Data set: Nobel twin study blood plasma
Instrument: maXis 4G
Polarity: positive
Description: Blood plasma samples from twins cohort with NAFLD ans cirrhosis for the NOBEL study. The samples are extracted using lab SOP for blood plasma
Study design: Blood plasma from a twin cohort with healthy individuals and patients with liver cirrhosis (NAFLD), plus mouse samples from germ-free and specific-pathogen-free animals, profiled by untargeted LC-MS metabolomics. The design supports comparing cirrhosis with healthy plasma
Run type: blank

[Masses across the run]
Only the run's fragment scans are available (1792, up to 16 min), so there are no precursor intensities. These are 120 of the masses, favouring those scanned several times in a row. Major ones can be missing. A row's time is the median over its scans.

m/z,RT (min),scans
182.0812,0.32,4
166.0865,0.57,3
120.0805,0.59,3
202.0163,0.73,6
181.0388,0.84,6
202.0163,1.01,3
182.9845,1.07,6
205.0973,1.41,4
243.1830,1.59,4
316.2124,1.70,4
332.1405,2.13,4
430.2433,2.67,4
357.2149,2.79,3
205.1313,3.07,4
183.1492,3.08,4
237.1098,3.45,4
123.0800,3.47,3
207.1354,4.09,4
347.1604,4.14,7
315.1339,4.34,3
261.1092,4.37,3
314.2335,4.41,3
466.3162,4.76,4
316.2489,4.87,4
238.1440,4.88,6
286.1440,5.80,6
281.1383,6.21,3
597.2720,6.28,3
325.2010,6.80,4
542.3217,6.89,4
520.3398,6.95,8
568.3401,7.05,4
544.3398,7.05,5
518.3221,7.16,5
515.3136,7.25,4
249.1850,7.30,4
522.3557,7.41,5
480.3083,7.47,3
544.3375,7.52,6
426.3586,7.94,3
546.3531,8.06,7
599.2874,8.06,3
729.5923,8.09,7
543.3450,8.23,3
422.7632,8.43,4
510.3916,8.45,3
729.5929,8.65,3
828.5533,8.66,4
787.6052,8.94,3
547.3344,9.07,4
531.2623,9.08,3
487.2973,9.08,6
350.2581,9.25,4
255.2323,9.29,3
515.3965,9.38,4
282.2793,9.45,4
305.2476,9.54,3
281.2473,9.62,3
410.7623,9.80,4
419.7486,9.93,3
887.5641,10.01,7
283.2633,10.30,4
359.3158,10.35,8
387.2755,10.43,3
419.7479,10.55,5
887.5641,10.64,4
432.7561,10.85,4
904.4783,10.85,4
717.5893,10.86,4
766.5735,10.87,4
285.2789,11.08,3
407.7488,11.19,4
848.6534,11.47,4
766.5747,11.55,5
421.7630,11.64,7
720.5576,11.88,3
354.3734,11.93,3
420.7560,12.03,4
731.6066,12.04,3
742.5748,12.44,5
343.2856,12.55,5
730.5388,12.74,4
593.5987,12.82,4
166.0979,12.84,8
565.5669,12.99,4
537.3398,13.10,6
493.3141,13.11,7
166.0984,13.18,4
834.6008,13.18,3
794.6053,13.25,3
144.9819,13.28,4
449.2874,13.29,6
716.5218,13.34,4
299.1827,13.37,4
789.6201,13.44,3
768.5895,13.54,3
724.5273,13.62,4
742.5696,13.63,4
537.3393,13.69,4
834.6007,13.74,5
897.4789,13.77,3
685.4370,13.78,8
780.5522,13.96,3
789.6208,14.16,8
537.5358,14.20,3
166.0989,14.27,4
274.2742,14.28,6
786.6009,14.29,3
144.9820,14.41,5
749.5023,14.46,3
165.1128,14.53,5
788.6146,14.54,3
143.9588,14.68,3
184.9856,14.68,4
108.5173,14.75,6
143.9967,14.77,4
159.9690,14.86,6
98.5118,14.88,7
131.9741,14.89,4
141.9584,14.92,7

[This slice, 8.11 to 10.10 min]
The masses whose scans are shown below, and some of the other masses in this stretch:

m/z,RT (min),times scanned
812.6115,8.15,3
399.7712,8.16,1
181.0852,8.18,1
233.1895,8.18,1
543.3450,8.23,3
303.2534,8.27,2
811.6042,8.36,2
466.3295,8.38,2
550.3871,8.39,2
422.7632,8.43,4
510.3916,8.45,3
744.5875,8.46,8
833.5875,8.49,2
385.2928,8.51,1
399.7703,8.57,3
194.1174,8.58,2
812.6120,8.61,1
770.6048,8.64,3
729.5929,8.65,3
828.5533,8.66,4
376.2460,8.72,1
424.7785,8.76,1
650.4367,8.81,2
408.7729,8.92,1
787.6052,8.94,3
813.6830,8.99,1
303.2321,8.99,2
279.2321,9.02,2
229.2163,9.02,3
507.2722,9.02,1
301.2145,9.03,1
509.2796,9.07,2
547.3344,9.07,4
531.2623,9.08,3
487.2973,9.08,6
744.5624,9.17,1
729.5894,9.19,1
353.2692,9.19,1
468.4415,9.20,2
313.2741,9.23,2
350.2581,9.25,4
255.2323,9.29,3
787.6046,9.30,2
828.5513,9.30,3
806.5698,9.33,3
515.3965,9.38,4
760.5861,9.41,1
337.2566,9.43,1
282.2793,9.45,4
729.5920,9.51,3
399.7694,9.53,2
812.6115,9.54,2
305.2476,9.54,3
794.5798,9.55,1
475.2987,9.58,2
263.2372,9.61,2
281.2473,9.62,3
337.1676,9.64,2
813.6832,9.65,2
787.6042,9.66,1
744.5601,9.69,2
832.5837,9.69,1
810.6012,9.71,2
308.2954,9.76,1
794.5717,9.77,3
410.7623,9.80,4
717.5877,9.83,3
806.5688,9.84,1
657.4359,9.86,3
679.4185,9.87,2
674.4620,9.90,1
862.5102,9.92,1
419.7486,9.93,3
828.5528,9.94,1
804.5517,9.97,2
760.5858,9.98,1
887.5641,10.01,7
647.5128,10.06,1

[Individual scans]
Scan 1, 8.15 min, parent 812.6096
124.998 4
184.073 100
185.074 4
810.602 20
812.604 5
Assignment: Likely the lipid PC 38:4 (C46H84NO8P, [M+H]+). What was isolated is the M+2 isotope of that ion.

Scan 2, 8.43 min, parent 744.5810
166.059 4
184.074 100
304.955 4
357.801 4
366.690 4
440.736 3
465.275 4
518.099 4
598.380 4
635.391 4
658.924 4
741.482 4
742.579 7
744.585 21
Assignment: Tentative composition C42H81NO7P+. What was isolated is the M+2 isotope of that ion.

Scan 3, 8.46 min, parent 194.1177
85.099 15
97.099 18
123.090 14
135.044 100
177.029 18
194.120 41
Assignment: Composition C11H16NO2+; not identified further.
Annotated peaks: m/z 135.044 C8H7O2+ (C3H9N lost)

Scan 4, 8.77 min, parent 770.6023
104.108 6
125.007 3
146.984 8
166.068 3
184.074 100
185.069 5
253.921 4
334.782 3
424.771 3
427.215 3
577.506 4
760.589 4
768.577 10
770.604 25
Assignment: Tentative composition C42H86NNaO7P+.
Annotated peaks: m/z 146.984 C4H4O4P+; m/z 770.604 C42H86NNaO7P+ (precursor)

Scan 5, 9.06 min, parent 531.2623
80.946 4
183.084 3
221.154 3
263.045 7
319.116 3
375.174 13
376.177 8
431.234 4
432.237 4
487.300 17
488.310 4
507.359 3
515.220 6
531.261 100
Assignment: No formula scored well. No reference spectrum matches.

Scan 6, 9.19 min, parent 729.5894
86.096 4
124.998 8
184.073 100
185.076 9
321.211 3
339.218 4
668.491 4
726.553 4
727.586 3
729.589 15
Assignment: SM 36:2;O2, C41H81N2O6P, [M+H]+; sphingomyelin by its class-specific fragments. Sum composition; the individual chains are not resolved.
Annotated peaks: m/z 124.998 C4HN2O3+; m/z 184.073 C5H15NO4P+

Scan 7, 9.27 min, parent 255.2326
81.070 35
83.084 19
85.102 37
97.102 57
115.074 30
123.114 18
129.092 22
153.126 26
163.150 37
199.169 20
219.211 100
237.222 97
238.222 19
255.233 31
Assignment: Composition C16H31O2+; not identified further.
Annotated peaks: m/z 81.070 C6H9+; m/z 85.102 C6H13+; m/z 115.074 C6H11O2+; m/z 153.126 C10H17O+; m/z 199.169 C12H23O2+ (C4H8 lost); m/z 219.211 C16H27+ (2 H2O lost); m/z 237.222 C16H29O+ (H2O lost); m/z 255.233 C16H31O2+ (precursor)

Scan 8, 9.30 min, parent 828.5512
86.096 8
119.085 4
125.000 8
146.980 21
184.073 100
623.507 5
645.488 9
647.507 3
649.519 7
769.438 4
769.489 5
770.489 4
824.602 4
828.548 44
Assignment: Composition C46H80NNaO8P+; not identified further. This ion alone may not settle the call.
Annotated peaks: m/z 86.096 C5H12N+; m/z 146.980 C2H5NaO4P+; m/z 645.488 C43H65O4+; m/z 649.519 C43H69O4+

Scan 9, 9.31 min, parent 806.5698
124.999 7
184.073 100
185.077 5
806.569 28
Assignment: PC 38:6, C46H80NO8P, [M+H]+; phosphatidylcholine by its class-specific fragments. Sum composition; the individual chains are not resolved.
Annotated peaks: m/z 124.999 C2H6O4P+; m/z 184.073 C5H15NO4P+; m/z 806.569 C46H81NO8P+ (precursor)

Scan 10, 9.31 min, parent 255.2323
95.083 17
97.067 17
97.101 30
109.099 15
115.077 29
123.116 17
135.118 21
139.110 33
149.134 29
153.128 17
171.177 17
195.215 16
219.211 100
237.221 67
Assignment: Composition C16H31O2+; not identified further.
Annotated peaks: m/z 97.101 C7H13+; m/z 123.116 C9H15+; m/z 219.211 C16H27+ (2 H2O lost); m/z 237.221 C16H29O+ (H2O lost)

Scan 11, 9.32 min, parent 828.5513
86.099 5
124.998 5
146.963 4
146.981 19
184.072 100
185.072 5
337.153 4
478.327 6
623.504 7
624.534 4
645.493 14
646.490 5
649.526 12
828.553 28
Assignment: Composition C46H80NNaO8P+; not identified further. This ion alone may not settle the call.
Annotated peaks: m/z 146.981 C2H5NaO4P+; m/z 646.490 C37H70NNaO4P+; m/z 649.526 C38H75NaO4P+; m/z 828.553 C46H80NNaO8P+ (precursor)

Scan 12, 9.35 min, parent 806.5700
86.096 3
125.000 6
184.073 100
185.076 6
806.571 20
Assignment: Fragments are those of a phosphatidylcholine. Mass fits PC 38:6, C46H80NO8P, as [M+H]+. Sum composition; the individual chains are not resolved.
Annotated peaks: m/z 125.000 C2H6O4P+; m/z 184.073 C5H15NO4P+; m/z 806.571 C46H81NO8P+ (precursor)

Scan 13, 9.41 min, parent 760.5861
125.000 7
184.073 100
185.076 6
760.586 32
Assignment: PC 34:1, C42H82NO8P, [M+H]+; phosphatidylcholine by its class-specific fragments. Only the total of carbons and double bonds is known.
Annotated peaks: m/z 125.000 C2H6O4P+; m/z 184.073 C5H15NO4P+; m/z 760.586 C42H83NO8P+ (precursor)

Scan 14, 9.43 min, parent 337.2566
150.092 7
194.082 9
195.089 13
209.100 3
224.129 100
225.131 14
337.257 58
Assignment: Composition C20H34NO3+; not identified further. What was isolated is the M+1 isotope of that ion.

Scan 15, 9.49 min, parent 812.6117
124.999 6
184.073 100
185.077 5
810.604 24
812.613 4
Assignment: PC 38:3, C46H86NO8P, [M+H]+; phosphatidylcholine by its class-specific fragments. Only the total of carbons and double bonds is known.
Annotated peaks: m/z 124.999 C2H6O4P+; m/z 184.073 C5H15NO4P+; m/z 812.613 C46H87NO8P+ (precursor)

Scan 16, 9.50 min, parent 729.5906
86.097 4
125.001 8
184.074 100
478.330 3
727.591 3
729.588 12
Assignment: SM 36:2;O2, C41H81N2O6P, [M+H]+; sphingomyelin by its class-specific fragments.
Annotated peaks: m/z 184.074 C5H15NO4P+; m/z 729.588 C41H82N2O6P+ (precursor)

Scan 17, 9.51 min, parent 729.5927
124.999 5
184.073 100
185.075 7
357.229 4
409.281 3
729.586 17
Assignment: Lipid: SM 36:2;O2 (C41H81N2O6P, [M+H]+). Only the total of carbons and double bonds is known.
Annotated peaks: m/z 124.999 C2H6O4P+; m/z 184.073 C5H15NO4P+; m/z 357.229 C18H34N2O3P+; m/z 729.586 C41H82N2O6P+ (precursor)

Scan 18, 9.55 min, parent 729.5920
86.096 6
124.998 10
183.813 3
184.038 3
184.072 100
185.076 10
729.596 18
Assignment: sphingomyelin; SM 36:2;O2; C41H81N2O6P; [M+H]+.
Annotated peaks: m/z 86.096 C5H12N+; m/z 124.998 C4HN2O3+; m/z 184.072 C5H15NO4P+; m/z 729.596 C41H82N2O6P+ (precursor)

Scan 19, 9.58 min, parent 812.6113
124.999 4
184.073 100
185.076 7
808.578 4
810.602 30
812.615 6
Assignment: C46H87NO8P+; most likely C46H86NO8P as [M+H]+. No structure assigned. Class: Glycerophospholipids.
Annotated peaks: m/z 124.999 C2H6O4P+; m/z 184.073 C5H15NO4P+; m/z 812.615 C46H87NO8P+ (precursor)

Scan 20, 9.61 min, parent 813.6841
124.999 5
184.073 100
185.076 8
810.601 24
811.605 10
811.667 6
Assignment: Level 3: SM 42:2;O2 | C47H93N2O6P | [M+H]+. Sum composition; the individual chains are not resolved.
Annotated peaks: m/z 124.999 C2H6O4P+; m/z 184.073 C5H15NO4P+

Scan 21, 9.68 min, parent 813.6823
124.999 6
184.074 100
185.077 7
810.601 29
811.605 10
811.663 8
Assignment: sphingomyelin; SM 42:2;O2; C47H93N2O6P; [M+H]+.
Annotated peaks: m/z 124.999 C2H6O4P+; m/z 184.074 C5H15NO4P+

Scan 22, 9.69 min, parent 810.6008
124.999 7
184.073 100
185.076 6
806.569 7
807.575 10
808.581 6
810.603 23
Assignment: Lipid: PC 38:4 (C46H84NO8P, [M+H]+). Only the total of carbons and double bonds is known.
Annotated peaks: m/z 124.999 C2H6O4P+; m/z 184.073 C5H15NO4P+; m/z 810.603 C46H85NO8P+ (precursor)

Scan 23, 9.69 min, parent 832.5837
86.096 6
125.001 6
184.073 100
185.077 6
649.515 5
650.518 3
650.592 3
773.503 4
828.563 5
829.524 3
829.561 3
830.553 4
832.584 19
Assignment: C48H83NO8P+; most likely C48H82NO8P as [M+H]+. No structure assigned.
Annotated peaks: m/z 86.096 C5H12N+; m/z 184.073 C5H15NO4P+; m/z 832.584 C48H83NO8P+ (precursor)

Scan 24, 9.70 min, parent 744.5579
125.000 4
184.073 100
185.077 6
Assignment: Composition C41H79NO8P+; not identified further. Class: Glycerophospholipids.
Annotated peaks: m/z 184.073 C5H15NO4P+

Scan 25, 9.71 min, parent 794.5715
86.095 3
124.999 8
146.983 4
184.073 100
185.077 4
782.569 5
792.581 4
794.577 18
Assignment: C45H81NO8P+; most likely C45H80NO8P as [M+H]+. No structure assigned.
Annotated peaks: m/z 124.999 C2H6O4P+; m/z 184.073 C5H15NO4P+

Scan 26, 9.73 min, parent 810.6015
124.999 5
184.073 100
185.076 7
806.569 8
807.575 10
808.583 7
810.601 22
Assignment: phosphatidylcholine; PC 38:4; C46H84NO8P; [M+H]+.
Annotated peaks: m/z 124.999 C2H6O4P+; m/z 184.073 C5H15NO4P+; m/z 810.601 C46H85NO8P+ (precursor)

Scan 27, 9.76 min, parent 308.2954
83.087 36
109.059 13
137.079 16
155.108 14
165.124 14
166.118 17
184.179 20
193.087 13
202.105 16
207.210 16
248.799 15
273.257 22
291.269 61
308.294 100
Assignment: Tentative composition C20H38NO+.

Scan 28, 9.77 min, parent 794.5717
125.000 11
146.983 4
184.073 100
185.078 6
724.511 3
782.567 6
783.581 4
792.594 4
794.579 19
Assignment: C45H81NO8P+; most likely C45H80NO8P as [M+H]+. No structure assigned. Class: Glycerophospholipids.
Annotated peaks: m/z 125.000 C2H6O4P+; m/z 146.983 C4H4O4P+; m/z 184.073 C5H15NO4P+

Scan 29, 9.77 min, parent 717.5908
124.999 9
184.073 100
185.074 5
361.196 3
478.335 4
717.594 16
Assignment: Lipid: SM 35:1;O2 (C40H81N2O6P, [M+H]+).
Annotated peaks: m/z 124.999 C2H6O4P+; m/z 184.073 C5H15NO4P+; m/z 717.594 C40H82N2O6P+ (precursor)

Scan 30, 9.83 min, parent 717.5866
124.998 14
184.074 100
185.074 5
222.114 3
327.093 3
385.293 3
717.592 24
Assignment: Level 3: SM 35:1;O2 | C40H81N2O6P | [M+H]+. Only the total of carbons and double bonds is known.
Annotated peaks: m/z 124.998 C4HN2O3+; m/z 184.074 C5H15NO4P+; m/z 717.592 C40H82N2O6P+ (precursor)

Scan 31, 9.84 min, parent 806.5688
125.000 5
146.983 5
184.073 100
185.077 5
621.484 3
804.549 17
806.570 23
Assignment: C46H81NO8P+; most likely C46H80NO8P as [M+H]+. No structure assigned.
Annotated peaks: m/z 125.000 C2H6O4P+; m/z 146.983 C4H4O4P+; m/z 184.073 C5H15NO4P+; m/z 806.570 C46H81NO8P+ (precursor)

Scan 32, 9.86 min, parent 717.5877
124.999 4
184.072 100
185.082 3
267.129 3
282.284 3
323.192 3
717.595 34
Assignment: Fragments are those of a sphingomyelin. Mass fits SM 35:1;O2, C40H81N2O6P, as [M+H]+. Sum composition; the individual chains are not resolved.
Annotated peaks: m/z 184.072 C5H15NO4P+; m/z 717.595 C40H82N2O6P+ (precursor)

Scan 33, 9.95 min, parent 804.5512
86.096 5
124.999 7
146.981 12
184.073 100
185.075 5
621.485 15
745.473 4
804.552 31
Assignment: Lipid PC 38:7 (C46H78NO8P, [M+H]+); chains and positions are not fixed.
Annotated peaks: m/z 86.096 C5H12N+; m/z 124.999 C2H6O4P+; m/z 184.073 C5H15NO4P+; m/z 804.552 C46H79NO8P+ (precursor)

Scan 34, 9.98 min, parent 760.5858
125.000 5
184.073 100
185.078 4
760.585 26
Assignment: [M+H]+ of PC 34:1, C42H82NO8P (rule-based lipid annotation).
Annotated peaks: m/z 125.000 C2H6O4P+; m/z 184.073 C5H15NO4P+; m/z 760.585 C42H83NO8P+ (precursor)

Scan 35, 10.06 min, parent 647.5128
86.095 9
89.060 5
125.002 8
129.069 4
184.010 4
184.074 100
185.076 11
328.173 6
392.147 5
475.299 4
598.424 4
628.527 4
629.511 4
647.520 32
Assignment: SM 30:1;O2, C35H71N2O6P, [M+H]+; sphingomyelin by its class-specific fragments.
Annotated peaks: m/z 129.069 C10H9+

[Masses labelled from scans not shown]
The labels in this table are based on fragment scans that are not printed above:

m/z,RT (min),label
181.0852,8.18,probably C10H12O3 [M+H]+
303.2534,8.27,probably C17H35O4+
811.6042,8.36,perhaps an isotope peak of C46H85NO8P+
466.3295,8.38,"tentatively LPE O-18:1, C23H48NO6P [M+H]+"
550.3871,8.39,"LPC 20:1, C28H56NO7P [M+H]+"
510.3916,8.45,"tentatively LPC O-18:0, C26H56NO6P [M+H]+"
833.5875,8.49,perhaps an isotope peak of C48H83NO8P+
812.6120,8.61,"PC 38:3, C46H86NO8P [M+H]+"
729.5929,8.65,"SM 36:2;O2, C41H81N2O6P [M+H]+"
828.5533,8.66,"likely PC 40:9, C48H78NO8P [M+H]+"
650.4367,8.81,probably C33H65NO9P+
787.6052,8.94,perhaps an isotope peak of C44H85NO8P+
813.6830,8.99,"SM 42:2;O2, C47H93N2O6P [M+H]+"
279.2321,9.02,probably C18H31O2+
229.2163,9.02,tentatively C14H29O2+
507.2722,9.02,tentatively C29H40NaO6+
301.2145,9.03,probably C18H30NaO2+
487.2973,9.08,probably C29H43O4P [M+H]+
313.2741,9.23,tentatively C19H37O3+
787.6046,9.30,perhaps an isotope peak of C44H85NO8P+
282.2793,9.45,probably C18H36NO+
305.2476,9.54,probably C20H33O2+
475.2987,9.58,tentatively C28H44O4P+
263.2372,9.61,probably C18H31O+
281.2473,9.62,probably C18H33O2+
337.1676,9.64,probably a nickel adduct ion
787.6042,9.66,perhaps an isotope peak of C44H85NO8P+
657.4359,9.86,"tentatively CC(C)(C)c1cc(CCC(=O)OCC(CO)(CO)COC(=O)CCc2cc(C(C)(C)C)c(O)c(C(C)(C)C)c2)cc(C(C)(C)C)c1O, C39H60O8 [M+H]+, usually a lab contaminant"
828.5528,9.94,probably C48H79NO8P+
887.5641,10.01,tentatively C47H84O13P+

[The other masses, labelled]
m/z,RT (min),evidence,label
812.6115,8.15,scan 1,perhaps an isotope peak of C46H85NO8P+
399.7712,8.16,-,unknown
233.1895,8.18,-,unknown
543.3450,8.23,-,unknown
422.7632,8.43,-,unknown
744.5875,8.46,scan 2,perhaps an isotope peak of C42H81NO7P+
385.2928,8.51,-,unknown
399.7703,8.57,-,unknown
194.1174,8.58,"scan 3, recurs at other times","C11H16NO2+ (perhaps background, or a peak's tail)"
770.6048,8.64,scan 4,tentatively C42H86NNaO7P+
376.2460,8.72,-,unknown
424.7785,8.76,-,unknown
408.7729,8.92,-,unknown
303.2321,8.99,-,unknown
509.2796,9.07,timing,probably [M+Na]+ of the molecule that gives 487.2973 (C29H43O4P)
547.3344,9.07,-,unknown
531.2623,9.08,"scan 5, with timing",probably [M+2Na-H]+ of the molecule that gives 487.2973 (C29H43O4P)
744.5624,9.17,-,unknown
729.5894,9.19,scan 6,"SM 36:2;O2, C41H81N2O6P [M+H]+"
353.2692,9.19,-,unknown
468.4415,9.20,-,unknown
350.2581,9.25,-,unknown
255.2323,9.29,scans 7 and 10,C16H31O2+
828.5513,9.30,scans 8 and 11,probably C46H80NNaO8P+
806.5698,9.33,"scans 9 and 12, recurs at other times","PC 38:6, C46H80NO8P [M+H]+ (perhaps background, or a peak's tail)"
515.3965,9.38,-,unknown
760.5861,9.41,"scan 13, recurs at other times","PC 34:1, C42H82NO8P [M+H]+ (perhaps background, or a peak's tail)"
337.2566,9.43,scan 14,perhaps an isotope peak of C20H34NO3+
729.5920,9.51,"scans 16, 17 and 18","SM 36:2;O2, C41H81N2O6P [M+H]+"
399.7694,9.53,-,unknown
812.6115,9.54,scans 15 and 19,"PC 38:3, C46H86NO8P [M+H]+"
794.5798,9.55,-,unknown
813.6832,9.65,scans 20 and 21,"SM 42:2;O2, C47H93N2O6P [M+H]+"
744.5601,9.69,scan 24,C41H79NO8P+
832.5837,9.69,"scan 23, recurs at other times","probably C48H82NO8P [M+H]+ (perhaps background, or a peak's tail)"
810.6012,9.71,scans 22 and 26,"PC 38:4, C46H84NO8P [M+H]+"
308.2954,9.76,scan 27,tentatively C20H38NO+
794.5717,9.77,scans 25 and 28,probably C45H80NO8P [M+H]+
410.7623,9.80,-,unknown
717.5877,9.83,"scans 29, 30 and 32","SM 35:1;O2, C40H81N2O6P [M+H]+"
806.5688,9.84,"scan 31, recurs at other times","probably C46H80NO8P [M+H]+ (perhaps background, or a peak's tail)"
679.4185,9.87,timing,"probably [M+Na]+ of the molecule that gives 657.4359 (C39H60O8), usually a lab contaminant"
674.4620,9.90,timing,"probably [M+NH4]+ of the molecule that gives 657.4359 (C39H60O8), usually a lab contaminant"
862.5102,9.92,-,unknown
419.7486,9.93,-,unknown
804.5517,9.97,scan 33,"PC 38:7, C46H78NO8P [M+H]+"
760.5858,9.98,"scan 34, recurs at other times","PC 34:1, C42H82NO8P [M+H]+ (perhaps background, or a peak's tail)"
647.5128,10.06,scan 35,"SM 30:1;O2, C35H71N2O6P [M+H]+"

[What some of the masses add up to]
- At 9.08 min, 3 masses probably come from one molecule, C29H43O4P: 487.2973 [M+H]+, 509.2796 [M+Na]+ and 531.2623 [M+2Na-H]+.
- At 9.86 min, 3 masses probably come from one molecule, tentatively CC(C)(C)c1cc(CCC(=O)OCC(CO)(CO)COC(=O)CCc2cc(C(C)(C)C)c(O)c(C(C)(C)C)c2)cc(C(C)(C)C)c1O (C39H60O8), usually a lab contaminant: 657.4359 [M+H]+, 679.4185 [M+Na]+ and 674.4620 [M+NH4]+.